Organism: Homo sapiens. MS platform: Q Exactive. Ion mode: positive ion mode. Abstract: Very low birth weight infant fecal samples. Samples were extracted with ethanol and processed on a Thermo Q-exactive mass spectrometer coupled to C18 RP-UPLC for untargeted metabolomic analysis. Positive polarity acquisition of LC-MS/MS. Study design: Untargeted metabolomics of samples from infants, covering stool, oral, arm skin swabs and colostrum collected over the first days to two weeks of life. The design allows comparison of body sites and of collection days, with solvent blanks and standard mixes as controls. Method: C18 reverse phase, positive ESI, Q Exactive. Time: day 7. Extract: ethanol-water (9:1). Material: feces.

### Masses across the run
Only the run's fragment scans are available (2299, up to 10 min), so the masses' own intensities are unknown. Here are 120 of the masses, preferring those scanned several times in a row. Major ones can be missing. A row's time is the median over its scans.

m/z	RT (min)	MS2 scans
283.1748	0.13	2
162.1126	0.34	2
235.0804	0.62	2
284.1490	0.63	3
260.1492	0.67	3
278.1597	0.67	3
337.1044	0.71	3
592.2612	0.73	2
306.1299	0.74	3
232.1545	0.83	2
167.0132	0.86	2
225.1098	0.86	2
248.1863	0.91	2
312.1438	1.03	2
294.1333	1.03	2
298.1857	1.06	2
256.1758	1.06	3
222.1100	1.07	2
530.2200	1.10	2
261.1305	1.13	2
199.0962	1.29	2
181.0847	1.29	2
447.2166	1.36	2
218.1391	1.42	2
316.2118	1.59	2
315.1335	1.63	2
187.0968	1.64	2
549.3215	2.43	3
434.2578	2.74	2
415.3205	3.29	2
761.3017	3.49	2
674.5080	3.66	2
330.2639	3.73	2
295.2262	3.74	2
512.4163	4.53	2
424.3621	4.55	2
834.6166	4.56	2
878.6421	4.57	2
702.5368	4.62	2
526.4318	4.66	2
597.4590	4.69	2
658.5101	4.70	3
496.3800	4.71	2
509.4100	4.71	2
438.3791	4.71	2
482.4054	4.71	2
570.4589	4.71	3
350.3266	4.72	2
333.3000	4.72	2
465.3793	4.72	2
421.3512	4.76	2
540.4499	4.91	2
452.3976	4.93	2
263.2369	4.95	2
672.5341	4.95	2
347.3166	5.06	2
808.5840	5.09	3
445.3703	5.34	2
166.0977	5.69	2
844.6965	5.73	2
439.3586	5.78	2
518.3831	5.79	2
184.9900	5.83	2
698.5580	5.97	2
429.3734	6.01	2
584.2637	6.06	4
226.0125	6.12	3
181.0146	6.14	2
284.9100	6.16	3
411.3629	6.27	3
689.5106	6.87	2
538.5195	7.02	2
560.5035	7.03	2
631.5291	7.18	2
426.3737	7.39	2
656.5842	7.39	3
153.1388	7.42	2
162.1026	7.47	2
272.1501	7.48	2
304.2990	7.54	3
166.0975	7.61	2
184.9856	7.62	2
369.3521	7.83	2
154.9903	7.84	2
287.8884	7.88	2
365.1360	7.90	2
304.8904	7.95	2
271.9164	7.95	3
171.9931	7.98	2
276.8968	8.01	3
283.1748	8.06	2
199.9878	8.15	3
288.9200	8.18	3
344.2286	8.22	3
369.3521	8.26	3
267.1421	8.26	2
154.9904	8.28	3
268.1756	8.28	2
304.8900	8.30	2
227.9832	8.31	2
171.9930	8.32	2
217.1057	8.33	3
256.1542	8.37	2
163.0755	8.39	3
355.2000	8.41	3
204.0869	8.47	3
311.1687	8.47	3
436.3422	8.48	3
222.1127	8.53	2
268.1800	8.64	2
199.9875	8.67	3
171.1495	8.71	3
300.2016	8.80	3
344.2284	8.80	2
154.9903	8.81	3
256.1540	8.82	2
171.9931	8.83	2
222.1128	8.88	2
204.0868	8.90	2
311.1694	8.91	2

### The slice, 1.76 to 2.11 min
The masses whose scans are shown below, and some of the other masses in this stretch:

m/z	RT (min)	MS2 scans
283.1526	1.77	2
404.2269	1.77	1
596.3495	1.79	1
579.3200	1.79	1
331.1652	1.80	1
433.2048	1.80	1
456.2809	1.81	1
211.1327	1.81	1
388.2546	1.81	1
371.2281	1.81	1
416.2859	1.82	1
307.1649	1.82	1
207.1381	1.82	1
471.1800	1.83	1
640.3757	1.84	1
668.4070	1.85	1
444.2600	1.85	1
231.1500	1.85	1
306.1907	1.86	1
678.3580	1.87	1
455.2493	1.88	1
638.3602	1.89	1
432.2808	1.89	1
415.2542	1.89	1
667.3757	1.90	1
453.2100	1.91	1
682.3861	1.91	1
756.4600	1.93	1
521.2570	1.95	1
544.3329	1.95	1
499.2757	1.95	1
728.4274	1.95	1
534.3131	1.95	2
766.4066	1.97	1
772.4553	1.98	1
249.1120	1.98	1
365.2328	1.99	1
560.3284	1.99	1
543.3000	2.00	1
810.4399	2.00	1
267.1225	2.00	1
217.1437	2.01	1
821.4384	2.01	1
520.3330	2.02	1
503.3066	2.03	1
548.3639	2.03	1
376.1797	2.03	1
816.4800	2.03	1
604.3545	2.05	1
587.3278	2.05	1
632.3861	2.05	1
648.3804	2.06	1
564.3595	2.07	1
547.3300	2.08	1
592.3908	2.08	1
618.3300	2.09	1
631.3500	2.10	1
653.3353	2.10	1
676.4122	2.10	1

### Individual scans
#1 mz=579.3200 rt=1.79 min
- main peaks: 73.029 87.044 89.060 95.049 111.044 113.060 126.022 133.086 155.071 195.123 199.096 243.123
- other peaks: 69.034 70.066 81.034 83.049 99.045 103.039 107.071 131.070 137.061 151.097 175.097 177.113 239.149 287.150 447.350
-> By mass alone: 155.071 C8H11O3+, 137.061 C8H9O2+, 99.045 C5H7O2+, 89.060 C4H9O2+, 87.044 C4H7O2+, 83.049 C5H7O+, 81.034 C5H5O+, 73.029 C3H5O2+, 70.066 C4H8N+. Candidate ion formulas, none certain: C31H47O10+, score 0.09. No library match.

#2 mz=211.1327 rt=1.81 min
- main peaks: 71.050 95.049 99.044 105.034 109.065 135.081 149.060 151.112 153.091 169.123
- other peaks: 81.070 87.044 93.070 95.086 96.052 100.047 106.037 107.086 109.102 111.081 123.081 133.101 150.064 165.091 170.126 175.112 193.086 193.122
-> Composition C12H19O3+; not identified further. Confidence 1.00.
Peak formulas, by exact mass: 71.050 C4H7O+ (C8H12O2 lost) | 87.044 C4H7O2+ (C8H12O lost) | 93.070 C7H9+ (C5H10O3 lost) | 95.049 C6H7O+ (C6H12O2 lost) | 95.086 C7H11+ (C5H8O3 lost) | 99.044 C5H7O2+ (C7H12O lost) | 105.034 C7H5O+ | 107.086 C8H11+ (C4H8O3 lost) | 109.065 C7H9O+ (C5H10O2 lost) | 109.102 C8H13+ (C4H6O3 lost) | 111.081 C7H11O+ (C5H8O2 lost) | 123.081 C8H11O+ (C4H8O2 lost) | 133.101 C10H13+ (C2H6O3 lost) | 135.081 C9H11O+ (C3H8O2 lost) | 149.060 C9H9O2+ | 151.112 C10H15O+ (C2H4O2 lost) | 153.091 C9H13O2+ (C3H6O lost) | 169.123 C10H17O2+ (C2H2O lost) | 175.112 C12H15O+ (2 H2O lost) | 193.122 C12H17O2+ (H2O lost)

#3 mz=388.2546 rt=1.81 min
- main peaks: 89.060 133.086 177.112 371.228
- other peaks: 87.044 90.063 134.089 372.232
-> C16H34O9, seen as [M+NH4]+; assigned to Octaethylene glycol, OCCOCCOCCOCCOCCOCCOCCOCCO. Confidence 0.90. Class: Organooxygen compounds.
Chance of each structure for C16H34O9 [M+NH4]+: Octaethylene glycol, OCCOCCOCCOCCOCCOCCOCCOCCO (0.90) | something else (0.10)
Peak formulas, by exact mass: 89.060 C4H9O2+ from *CCOCCO | 133.086 C6H13O3+ from *CCOCCOCCO | 177.112 C8H17O4+ from *CCOCCOCCOCCO | 371.228 C16H35O9+ (NH3 lost)

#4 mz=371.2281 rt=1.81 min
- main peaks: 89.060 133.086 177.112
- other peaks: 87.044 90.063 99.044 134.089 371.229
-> C16H34O9, seen as [M+H]+; assigned to Octaethylene glycol, OCCOCCOCCOCCOCCOCCOCCOCCO. Confidence 0.92. Class: Organooxygen compounds.
Chance of each structure for C16H34O9 [M+H]+: Octaethylene glycol, OCCOCCOCCOCCOCCOCCOCCOCCO (0.92) | something else (0.08)
Peak formulas, by exact mass: 87.044 C4H7O2+ | 89.060 C4H9O2+ from *CCOCCO | 99.044 C5H7O2+ | 133.086 C6H13O3+ from *CCOCCOCCO | 177.112 C8H17O4+ from *CCOCCOCCOCCO | 371.229 C16H35O9+ precursor

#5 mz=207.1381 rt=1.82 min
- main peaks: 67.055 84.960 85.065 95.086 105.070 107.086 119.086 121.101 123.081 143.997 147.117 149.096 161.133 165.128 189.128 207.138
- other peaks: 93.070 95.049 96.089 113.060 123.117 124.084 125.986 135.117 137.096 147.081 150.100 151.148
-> Composition C13H19O2+; not identified further. Confidence 1.00.
Chance of each structure for C13H18O2 [M+H]+: 4-Oxo-b-ionone, CC(=O)C=CC1=C(C)C(=O)CCC1(C)C (0.08) | 3,5,5-trimethyl-4-[(E)-3-oxobut-1-enyl]cyclohex-2-en-1-one, CC(=O)C=CC1C(C)=CC(=O)CC1(C)C (0.05) | something else (0.87)
Peak formulas, by exact mass: 67.055 C5H7+ (C8H12O2 lost) | 85.065 C5H9O+ (C8H10O lost) | 93.070 C7H9+ (C6H10O2 lost) | 95.049 C6H7O+ (C7H12O lost) | 95.086 C7H11+ (C6H8O2 lost) | 105.070 C8H9+ (C5H10O2 lost) | 107.086 C8H11+ (C5H8O2 lost) | 113.060 C6H9O2+ (C7H10 lost) | 119.086 C9H11+ (C4H8O2 lost) | 121.101 C9H13+ (C4H6O2 lost) | 123.081 C8H11O+ (C5H8O lost) | 123.117 C9H15+ (C4H4O2 lost) | 135.117 C10H15+ (C3H4O2 lost) | 137.096 C9H13O+ (C4H6O lost) | 147.081 C10H11O+ (C3H8O lost) | 147.117 C11H15+ (C2H4O2 lost) | 149.096 C10H13O+ (C3H6O lost) | 151.148 C11H19+ (C2O2 lost) | 161.133 C12H17+ (CH2O2 lost) | 165.128 C11H17O+ (C2H2O lost) | 189.128 C13H17O+ (H2O lost) | 207.138 C13H19O2+ precursor

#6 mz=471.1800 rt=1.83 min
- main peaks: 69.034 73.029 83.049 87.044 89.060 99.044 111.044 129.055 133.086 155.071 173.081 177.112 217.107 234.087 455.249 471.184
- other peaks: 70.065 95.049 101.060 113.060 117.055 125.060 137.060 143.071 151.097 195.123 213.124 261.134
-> Ion C20H32NaO11+, likely [M+Na]+ of C20H32O11; structure open. Confidence 0.92.
Chance of each structure for C20H32O11 [M+Na]+: COc1cc(CCCO)cc(OC)c1OC(CO)COC1OC(CO)C(O)C(O)C1O (in silico) (0.08) | COc1cc(OC(CO)COC2OC(CO)C(O)C(O)C2O)c(OC)cc1CCCO (0.06) | something else (0.86)
Peak formulas, by exact mass: 69.034 C4H5O+ | 73.029 C3H5O2+ | 83.049 C5H7O+ | 87.044 C4H7O2+ | 89.060 C4H9O2+ | 95.049 C6H7O+ | 99.044 C5H7O2+ | 101.060 C5H9O2+ | 111.044 C6H7O2+ | 113.060 C6H9O2+ | 117.055 C5H9O3+ | 125.060 C7H9O2+ | 129.055 C6H9O3+ | 133.086 C6H13O3+ | 137.060 C8H9O2+ | 143.071 C7H11O3+ | 151.097 C6H15O4+ | 155.071 C8H11O3+ | 173.081 C8H13O4+ | 177.112 C8H17O4+ | 195.123 C8H19O5+ | 217.107 C10H17O5+ | 234.087 C11H15NaO4+• | 261.134 C12H21O6+ | 471.184 C20H32NaO11+ precursor

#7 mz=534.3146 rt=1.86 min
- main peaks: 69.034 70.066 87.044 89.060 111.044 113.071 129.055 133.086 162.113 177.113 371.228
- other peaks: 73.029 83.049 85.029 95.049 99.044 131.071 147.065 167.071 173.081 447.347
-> Tentative composition C22H48NO13+. Confidence 0.51.
Peak formulas, by exact mass: 69.034 C4H5O+ | 73.029 C3H5O2+ | 83.049 C5H7O+ | 85.029 C4H5O2+ | 87.044 C4H7O2+ | 89.060 C4H9O2+ | 95.049 C6H7O+ | 99.044 C5H7O2+ | 111.044 C6H7O2+ | 129.055 C6H9O3+ | 131.071 C6H11O3+ | 133.086 C6H13O3+ | 147.065 C6H11O4+ | 162.113 C7H16NO3+ | 167.071 C9H11O3+ | 173.081 C8H13O4+ | 177.113 C8H17O4+ | 371.228 C16H35O9+ (C6H13NO4 lost)

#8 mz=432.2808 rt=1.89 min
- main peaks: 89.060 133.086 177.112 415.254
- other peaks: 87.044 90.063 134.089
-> Likely Nonaethylene glycol, OCCOCCOCCOCCOCCOCCOCCOCCOCCO (C18H38O10, [M+NH4]+). Confidence 0.88. Class: Organooxygen compounds.
Chance of each structure for C18H38O10 [M+NH4]+: Nonaethylene glycol, OCCOCCOCCOCCOCCOCCOCCOCCOCCO (0.88) | something else (0.12)
Peak formulas, by exact mass: 87.044 C4H7O2+ | 89.060 C4H9O2+ from *CCOCCO | 133.086 C6H13O3+ from *CCOCCOCCO | 177.112 C8H17O4+ from *CCOCCOCCOCCO | 415.254 C18H39O10+ (NH3 lost)

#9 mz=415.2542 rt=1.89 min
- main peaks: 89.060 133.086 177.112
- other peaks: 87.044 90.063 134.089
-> Elutes with scan 8, and the two masses fit one molecule, C18H38O10, as [M+NH4]+ there and [M+H]+ here. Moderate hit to Nonaethylene glycol, OCCOCCOCCOCCOCCOCCOCCOCCOCCO; C18H38O10 as [M+H]+. The formula is firmer than the structure. Compound class: Organic oxygen compounds > Organooxygen compounds.
Peak formulas, by exact mass: 87.044 C4H7O2+ | 89.060 C4H9O2+ | 133.086 C6H13O3+ | 177.112 C8H17O4+

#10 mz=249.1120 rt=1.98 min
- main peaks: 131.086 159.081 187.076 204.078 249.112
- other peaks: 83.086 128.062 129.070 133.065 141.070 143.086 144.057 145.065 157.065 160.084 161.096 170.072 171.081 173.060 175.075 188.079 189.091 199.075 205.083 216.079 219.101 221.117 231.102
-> Composition C14H17O4+; not identified further. Confidence 1.00.
Peak formulas, by exact mass: 83.086 C6H11+ (C8H6O4 lost) | 129.070 C10H9+ (C4H8O4 lost) | 131.086 C10H11+ (C4H6O4 lost) | 133.065 C9H9O+ (C5H8O3 lost) | 141.070 C11H9+ (C3H8O4 lost) | 143.086 C11H11+ (C3H6O4 lost) | 145.065 C10H9O+ (C4H8O3 lost) | 157.065 C11H9O+ (C3H8O3 lost) | 159.081 C11H11O+ (C3H6O3 lost) | 161.096 C11H13O+ (C3H4O3 lost) | 170.072 C12H10O+• | 171.081 C12H11O+ (C2H6O3 lost) | 173.060 C11H9O2+ (C3H8O2 lost) | 175.075 C11H11O2+ (C3H6O2 lost) | 187.076 C12H11O2+ (C2H6O2 lost) | 189.091 C12H13O2+ (C2H4O2 lost) | 199.075 C13H11O2+ | 204.078 C12H12O3+• | 216.079 C13H12O3+• | 219.101 C13H15O3+ (CH2O lost) | 221.117 C13H17O3+ (CO lost) | 231.102 C14H15O3+ (H2O lost) | 249.112 C14H17O4+ precursor

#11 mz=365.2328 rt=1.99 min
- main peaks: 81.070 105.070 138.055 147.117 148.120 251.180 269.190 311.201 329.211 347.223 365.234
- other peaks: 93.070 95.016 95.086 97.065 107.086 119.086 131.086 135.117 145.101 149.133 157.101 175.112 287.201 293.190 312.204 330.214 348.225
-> Composition C21H33O5+; not identified further. Confidence 1.00.
Peak formulas, by exact mass: 81.070 C6H9+ | 93.070 C7H9+ | 95.086 C7H11+ | 97.065 C6H9O+ | 105.070 C8H9+ | 107.086 C8H11+ | 119.086 C9H11+ | 131.086 C10H11+ | 135.117 C10H15+ | 145.101 C11H13+ | 147.117 C11H15+ | 149.133 C11H17+ | 157.101 C12H13+ | 175.112 C12H15O+ (C9H18O4 lost) | 251.180 C19H23+ | 269.190 C19H25O+ | 287.201 C19H27O2+ (C2H6O3 lost) | 293.190 C21H25O+ | 311.201 C21H27O2+ (3 H2O lost) | 329.211 C21H29O3+ (2 H2O lost) | 347.223 C21H31O4+ (H2O lost) | 365.234 C21H33O5+ precursor

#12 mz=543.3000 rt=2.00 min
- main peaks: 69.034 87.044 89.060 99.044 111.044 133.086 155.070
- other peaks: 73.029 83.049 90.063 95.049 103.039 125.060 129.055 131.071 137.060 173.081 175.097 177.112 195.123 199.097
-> Composition C24H47O13+; not identified further. Confidence 0.97.
Peak formulas, by exact mass: 69.034 C4H5O+ | 73.029 C3H5O2+ | 83.049 C5H7O+ | 87.044 C4H7O2+ | 89.060 C4H9O2+ | 95.049 C6H7O+ | 99.044 C5H7O2+ | 103.039 C4H7O3+ | 111.044 C6H7O2+ | 125.060 C7H9O2+ | 129.055 C6H9O3+ | 131.071 C6H11O3+ | 133.086 C6H13O3+ | 137.060 C8H9O2+ | 155.070 C8H11O3+ | 173.081 C8H13O4+ | 177.112 C8H17O4+

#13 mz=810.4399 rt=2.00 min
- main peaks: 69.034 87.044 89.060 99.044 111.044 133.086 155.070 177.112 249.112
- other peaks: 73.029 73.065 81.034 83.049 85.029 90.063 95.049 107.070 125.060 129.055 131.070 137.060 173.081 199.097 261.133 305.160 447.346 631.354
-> By mass alone: 89.060 C4H9O2+, 87.044 C4H7O2+, 69.034 C4H5O+. No confident formula. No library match.

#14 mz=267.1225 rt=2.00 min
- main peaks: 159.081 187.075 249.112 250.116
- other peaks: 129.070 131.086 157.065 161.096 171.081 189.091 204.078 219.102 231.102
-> Ion C14H19O5+, likely [M+H]+ of C14H18O5; structure open. Confidence 0.95.
Peak formulas, by exact mass: 129.070 C10H9+ (C4H10O5 lost) | 131.086 C10H11+ (C4H8O5 lost) | 159.081 C11H11O+ (C3H8O4 lost) | 161.096 C11H13O+ (C3H6O4 lost) | 187.075 C12H11O2+ | 189.091 C12H13O2+ (C2H6O3 lost) | 219.102 C13H15O3+ (CH4O2 lost) | 231.102 C14H15O3+ (2 H2O lost) | 249.112 C14H17O4+ (H2O lost)

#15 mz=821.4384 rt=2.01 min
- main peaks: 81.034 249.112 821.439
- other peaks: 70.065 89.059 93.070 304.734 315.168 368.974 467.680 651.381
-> By mass alone: 93.070 C7H9+, 89.059 C4H9O2+, 81.034 C5H5O+, 70.065 C4H8N+. No confident formula. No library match.

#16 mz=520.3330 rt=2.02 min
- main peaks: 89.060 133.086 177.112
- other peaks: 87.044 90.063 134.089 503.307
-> Neutral formula C22H46O12 ([M+NH4]+); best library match undecaethylene glycol, SMILES OCCOCCOCCOCCOCCOCCOCCOCCOCCOCCOCCO. Regioisomers cannot be ruled out by MS2. Class: Organic oxygen compounds / Organooxygen compounds.
Peak formulas, by exact mass: 87.044 C4H7O2+ | 89.060 C4H9O2+ from *CCOCCO | 133.086 C6H13O3+ from *CCOCCOCCO | 177.112 C8H17O4+ from *CCOCCOCCOCCO | 503.307 C22H47O12+ (NH3 lost)

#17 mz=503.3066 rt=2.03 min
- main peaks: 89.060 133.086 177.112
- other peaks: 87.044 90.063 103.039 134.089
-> Elutes with scan 16, and the two masses fit one molecule, C22H46O12, as [M+NH4]+ there and [M+H]+ here. [M+H]+, C22H46O12, OCCOCCOCCOCCOCCOCCOCCOCCOCCOCCOCCO, undecaethylene glycol [level 2] No standard was run, so an isomer is possible.
Peak formulas, by exact mass: 87.044 C4H7O2+ | 89.060 C4H9O2+ from *CCOCCO | 133.086 C6H13O3+ from *CCOCCOCCO | 177.112 C8H17O4+ from *CCOCCOCCOCCO

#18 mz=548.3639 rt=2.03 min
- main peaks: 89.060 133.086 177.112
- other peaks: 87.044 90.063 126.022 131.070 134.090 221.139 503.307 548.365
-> Ion C24H54NO12+, likely [M+NH4]+ of C24H50O12; structure open. Confidence 0.94. Class: Organooxygen compounds.
Chance of each structure for C24H50O12 [M+NH4]+: CCOCCOCCOCCOCCOCCOCCOCCOCCOCCOCCOCCO (in silico) (0.13) | something else (0.87)
Peak formulas, by exact mass: 87.044 C4H7O2+ | 89.060 C4H9O2+ | 133.086 C6H13O3+ | 177.112 C8H17O4+ | 503.307 C22H47O12+ (C2H7N lost) | 548.365 C24H54NO12+ precursor

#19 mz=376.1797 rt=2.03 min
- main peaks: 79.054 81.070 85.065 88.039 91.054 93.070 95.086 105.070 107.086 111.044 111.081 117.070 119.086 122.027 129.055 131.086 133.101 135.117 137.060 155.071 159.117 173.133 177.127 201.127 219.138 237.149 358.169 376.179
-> Tentative composition C17H30NO6S+. Confidence 0.78.
Peak formulas, by exact mass: 79.054 C6H7+ | 81.070 C6H9+ | 85.065 C5H9O+ | 88.039 C3H6NO2+ | 91.054 C7H7+ | 93.070 C7H9+ | 95.086 C7H11+ | 105.070 C8H9+ | 107.086 C8H11+ | 111.044 C6H7O2+ | 111.081 C7H11O+ | 117.070 C9H9+ | 119.086 C9H11+ | 122.027 C3H8NO2S+ | 129.055 C6H9O3+ | 131.086 C10H11+ | 133.101 C10H13+ | 135.117 C10H15+ | 137.060 C8H9O2+ | 155.071 C8H11O3+ | 159.117 C12H15+ | 173.133 C13H17+ | 177.127 C12H17O+ (C5H13NO5S lost) | 201.127 C14H17O+ | 219.138 C14H19O2+ | 237.149 C14H21O3+ (C3H9NO3S lost) | 358.169 C17H28NO5S+ (H2O lost) | 376.179 C17H30NO6S+ precursor

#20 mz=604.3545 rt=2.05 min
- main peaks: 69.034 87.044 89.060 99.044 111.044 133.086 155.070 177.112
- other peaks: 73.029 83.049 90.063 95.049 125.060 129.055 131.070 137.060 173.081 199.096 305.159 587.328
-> Ion C26H54NO14+, likely [M+NH4]+ of C26H50O14; structure open. Confidence 0.96.
Peak formulas, by exact mass: 69.034 C4H5O+ | 73.029 C3H5O2+ | 83.049 C5H7O+ | 87.044 C4H7O2+ | 89.060 C4H9O2+ | 99.044 C5H7O2+ | 111.044 C6H7O2+ | 125.060 C7H9O2+ | 129.055 C6H9O3+ | 131.070 C6H11O3+ | 133.086 C6H13O3+ | 137.060 C8H9O2+ | 155.070 C8H11O3+ | 173.081 C8H13O4+ | 177.112 C8H17O4+ | 587.328 C26H51O14+ (NH3 lost)

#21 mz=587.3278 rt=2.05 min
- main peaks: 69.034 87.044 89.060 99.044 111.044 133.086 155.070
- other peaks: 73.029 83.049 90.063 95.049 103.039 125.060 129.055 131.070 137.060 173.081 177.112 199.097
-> Comes out with scan 20, and together they fit one molecule, C26H50O14, as [M+NH4]+ there and [M+H]+ here. So this ion is probably C26H51O14+.
Peak formulas, by exact mass: 69.034 C4H5O+ | 73.029 C3H5O2+ | 83.049 C5H7O+ | 87.044 C4H7O2+ | 89.060 C4H9O2+ | 99.044 C5H7O2+ | 103.039 C4H7O3+ | 111.044 C6H7O2+ | 125.060 C7H9O2+ | 131.070 C6H11O3+ | 133.086 C6H13O3+ | 155.070 C8H11O3+ | 173.081 C8H13O4+ | 177.112 C8H17O4+

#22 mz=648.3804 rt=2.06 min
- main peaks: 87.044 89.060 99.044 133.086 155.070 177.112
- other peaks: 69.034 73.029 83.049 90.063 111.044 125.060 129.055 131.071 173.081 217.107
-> Ion C28H58NO15+, likely [M+NH4]+ of C28H54O15; structure open. Confidence 0.96.
Chance of each structure for C28H54O15 [M+NH4]+: OCCOCCOCCOCCOCCOCCOC1COC2C(OCCOCCOCCOCCOCCO)COC12 (in silico) (0.14) | something else (0.86)
Peak formulas, by exact mass: 69.034 C4H5O+ | 73.029 C3H5O2+ | 87.044 C4H7O2+ | 89.060 C4H9O2+ | 99.044 C5H7O2+ | 111.044 C6H7O2+ | 129.055 C6H9O3+ | 133.086 C6H13O3+ | 155.070 C8H11O3+ | 173.081 C8H13O4+ | 177.112 C8H17O4+ | 217.107 C10H17O5+

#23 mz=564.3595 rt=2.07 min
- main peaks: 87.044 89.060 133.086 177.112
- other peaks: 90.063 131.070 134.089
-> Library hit: dodecaethylene glycol; C24H50O13; [M+NH4]+; O(CCOCCOCCOCCO)CCOCCOCCOCCOCCOCCOCCOCCO. (Organooxygen compounds).
Peak formulas, by exact mass: 87.044 C4H7O2+ | 89.060 C4H9O2+ from *CCOCCO | 131.070 C6H11O3+ | 133.086 C6H13O3+ from *CCOCCOCCO | 177.112 C8H17O4+ from *CCOCCOCCOCCO

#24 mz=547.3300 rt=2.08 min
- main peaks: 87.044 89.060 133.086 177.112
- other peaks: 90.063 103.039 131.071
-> Elutes with scan 23, and together they fit one molecule, C24H50O13, as [M+NH4]+ there and [M+H]+ here. Likely dodecaethylene glycol, OCCOCCOCCOCCOCCOCCOCCOCCOCCOCCOCCOCCO (C24H50O13, [M+H]+). Confidence 0.84.
Chance of each structure for C24H50O13 [M+H]+: dodecaethylene glycol, OCCOCCOCCOCCOCCOCCOCCOCCOCCOCCOCCOCCO (0.84) | something else (0.16)
Peak formulas, by exact mass: 87.044 C4H7O2+ | 89.060 C4H9O2+ from *CCOCCO | 133.086 C6H13O3+ from *CCOCCOCCO | 177.112 C8H17O4+ from *CCOCCOCCOCCO

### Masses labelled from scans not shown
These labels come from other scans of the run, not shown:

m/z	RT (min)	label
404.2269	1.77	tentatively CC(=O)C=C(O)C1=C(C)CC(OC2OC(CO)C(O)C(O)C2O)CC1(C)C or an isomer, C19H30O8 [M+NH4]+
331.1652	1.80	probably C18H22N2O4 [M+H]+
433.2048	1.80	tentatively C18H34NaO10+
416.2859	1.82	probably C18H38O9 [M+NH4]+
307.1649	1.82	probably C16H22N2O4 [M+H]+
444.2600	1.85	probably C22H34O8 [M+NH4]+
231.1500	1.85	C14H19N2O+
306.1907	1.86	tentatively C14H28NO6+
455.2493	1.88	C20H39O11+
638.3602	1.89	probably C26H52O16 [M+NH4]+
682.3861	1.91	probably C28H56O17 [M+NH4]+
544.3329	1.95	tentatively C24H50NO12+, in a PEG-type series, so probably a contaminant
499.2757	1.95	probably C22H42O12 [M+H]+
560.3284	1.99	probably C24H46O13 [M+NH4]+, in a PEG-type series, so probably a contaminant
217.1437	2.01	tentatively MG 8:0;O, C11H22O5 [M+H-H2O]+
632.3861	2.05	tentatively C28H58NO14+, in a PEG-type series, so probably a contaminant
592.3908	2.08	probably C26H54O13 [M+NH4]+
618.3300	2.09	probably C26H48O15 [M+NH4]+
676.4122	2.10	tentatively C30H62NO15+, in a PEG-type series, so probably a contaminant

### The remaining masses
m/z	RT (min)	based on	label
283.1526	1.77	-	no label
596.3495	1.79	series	probably a PEG-type polymer or detergent, one of a series 44.026 Da apart in neutral mass
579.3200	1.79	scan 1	no label
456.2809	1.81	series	probably a PEG-type polymer or detergent, one of a series 44.026 Da apart in neutral mass
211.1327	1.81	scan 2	C12H19O3+
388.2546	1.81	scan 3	Octaethylene glycol, C16H34O9 [M+NH4]+, usually a lab contaminant
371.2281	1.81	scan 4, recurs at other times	Octaethylene glycol, C16H34O9 [M+H]+, usually a lab contaminant (perhaps background, or a peak's tail)
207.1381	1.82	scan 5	C13H19O2+
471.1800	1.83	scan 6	probably C20H32O11 [M+Na]+
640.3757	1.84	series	probably a PEG-type polymer or detergent, one of a series 44.026 Da apart in neutral mass
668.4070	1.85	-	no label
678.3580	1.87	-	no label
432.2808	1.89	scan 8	likely Nonaethylene glycol, C18H38O10 [M+NH4]+, usually a lab contaminant
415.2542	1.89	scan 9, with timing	probably [M+H]+ of the molecule that gives 432.2808 (likely Nonaethylene glycol), usually a lab contaminant
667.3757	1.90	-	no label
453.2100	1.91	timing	probably [M+K]+ of the molecule that gives 432.2808 (likely Nonaethylene glycol), usually a lab contaminant
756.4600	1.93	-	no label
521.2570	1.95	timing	probably [M+Na]+ of the molecule that gives 499.2757 (C22H42O12)
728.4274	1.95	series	probably a PEG-type polymer or detergent, one of a series 44.026 Da apart in neutral mass
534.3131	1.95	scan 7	tentatively C22H48NO13+
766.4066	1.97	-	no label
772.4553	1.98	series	probably a PEG-type polymer or detergent, one of a series 44.026 Da apart in neutral mass
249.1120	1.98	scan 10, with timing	probably [M+H-H2O]+ of the molecule that gives 267.1225 (C14H18O5)
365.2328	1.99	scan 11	C21H33O5+
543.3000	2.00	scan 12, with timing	probably [M+H]+ of the molecule that gives 560.3284 (C24H46O13), in a PEG-type series, so probably a contaminant
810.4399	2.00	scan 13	no label
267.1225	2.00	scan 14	probably C14H18O5 [M+H]+
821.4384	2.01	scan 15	no label
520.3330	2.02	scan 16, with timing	probably [M+NH4]+ of the molecule that gives 503.3066 (putatively undecaethylene glycol), usually a lab contaminant
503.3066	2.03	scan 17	putatively undecaethylene glycol, C22H46O12 [M+H]+, usually a lab contaminant
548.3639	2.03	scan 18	probably C24H50O12 [M+NH4]+
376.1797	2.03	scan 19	tentatively C17H30NO6S+
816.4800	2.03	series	probably a PEG-type polymer or detergent, one of a series 44.026 Da apart in neutral mass
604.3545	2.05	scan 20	probably C26H50O14 [M+NH4]+, in a PEG-type series, so probably a contaminant
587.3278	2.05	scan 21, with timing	probably [M+H]+ of the molecule that gives 604.3545 (C26H50O14), in a PEG-type series, so probably a contaminant
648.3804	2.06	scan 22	probably C28H54O15 [M+NH4]+, in a PEG-type series, so probably a contaminant
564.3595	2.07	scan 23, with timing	probably [M+NH4]+ of the molecule that gives 547.3300 (likely dodecaethylene glycol), usually a lab contaminant
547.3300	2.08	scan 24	likely dodecaethylene glycol, C24H50O13 [M+H]+, usually a lab contaminant
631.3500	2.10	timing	probably [M+H]+ of the molecule that gives 648.3804 (C28H54O15), in a PEG-type series, so probably a contaminant
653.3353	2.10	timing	probably [M+Na]+ of the molecule that gives 648.3804 (C28H54O15), in a PEG-type series, so probably a contaminant

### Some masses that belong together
- At 1.89 min, 3 masses probably come from one molecule, likely Nonaethylene glycol (C18H38O10), usually a lab contaminant: 432.2808 [M+NH4]+, 415.2542 [M+H]+ and 453.2100 [M+K]+.
- At 1.95 min, 2 masses probably come from one molecule, C22H42O12: 499.2757 [M+H]+ and 521.2570 [M+Na]+.
- At 1.99 min, 2 masses probably come from one molecule, C24H46O13, in a PEG-type series, so probably a contaminant: 560.3284 [M+NH4]+ and 543.3000 [M+H]+.
- At 2.00 min, 2 masses probably come from one molecule, C14H18O5: 267.1225 [M+H]+ and 249.1120 [M+H-H2O]+.
- At 2.03 min, 2 masses probably come from one molecule, putatively undecaethylene glycol (C22H46O12), usually a lab contaminant: 503.3066 [M+H]+ and 520.3330 [M+NH4]+.
- At 2.05 min, 2 masses probably come from one molecule, C26H50O14, in a PEG-type series, so probably a contaminant: 604.3545 [M+NH4]+ and 587.3278 [M+H]+.
- At 2.06 min, 3 masses probably come from one molecule, C28H54O15, in a PEG-type series, so probably a contaminant: 648.3804 [M+NH4]+, 631.3500 [M+H]+ and 653.3353 [M+Na]+.
- At 2.08 min, 2 masses probably come from one molecule, likely dodecaethylene glycol (C24H50O13), usually a lab contaminant: 547.3300 [M+H]+ and 564.3595 [M+NH4]+.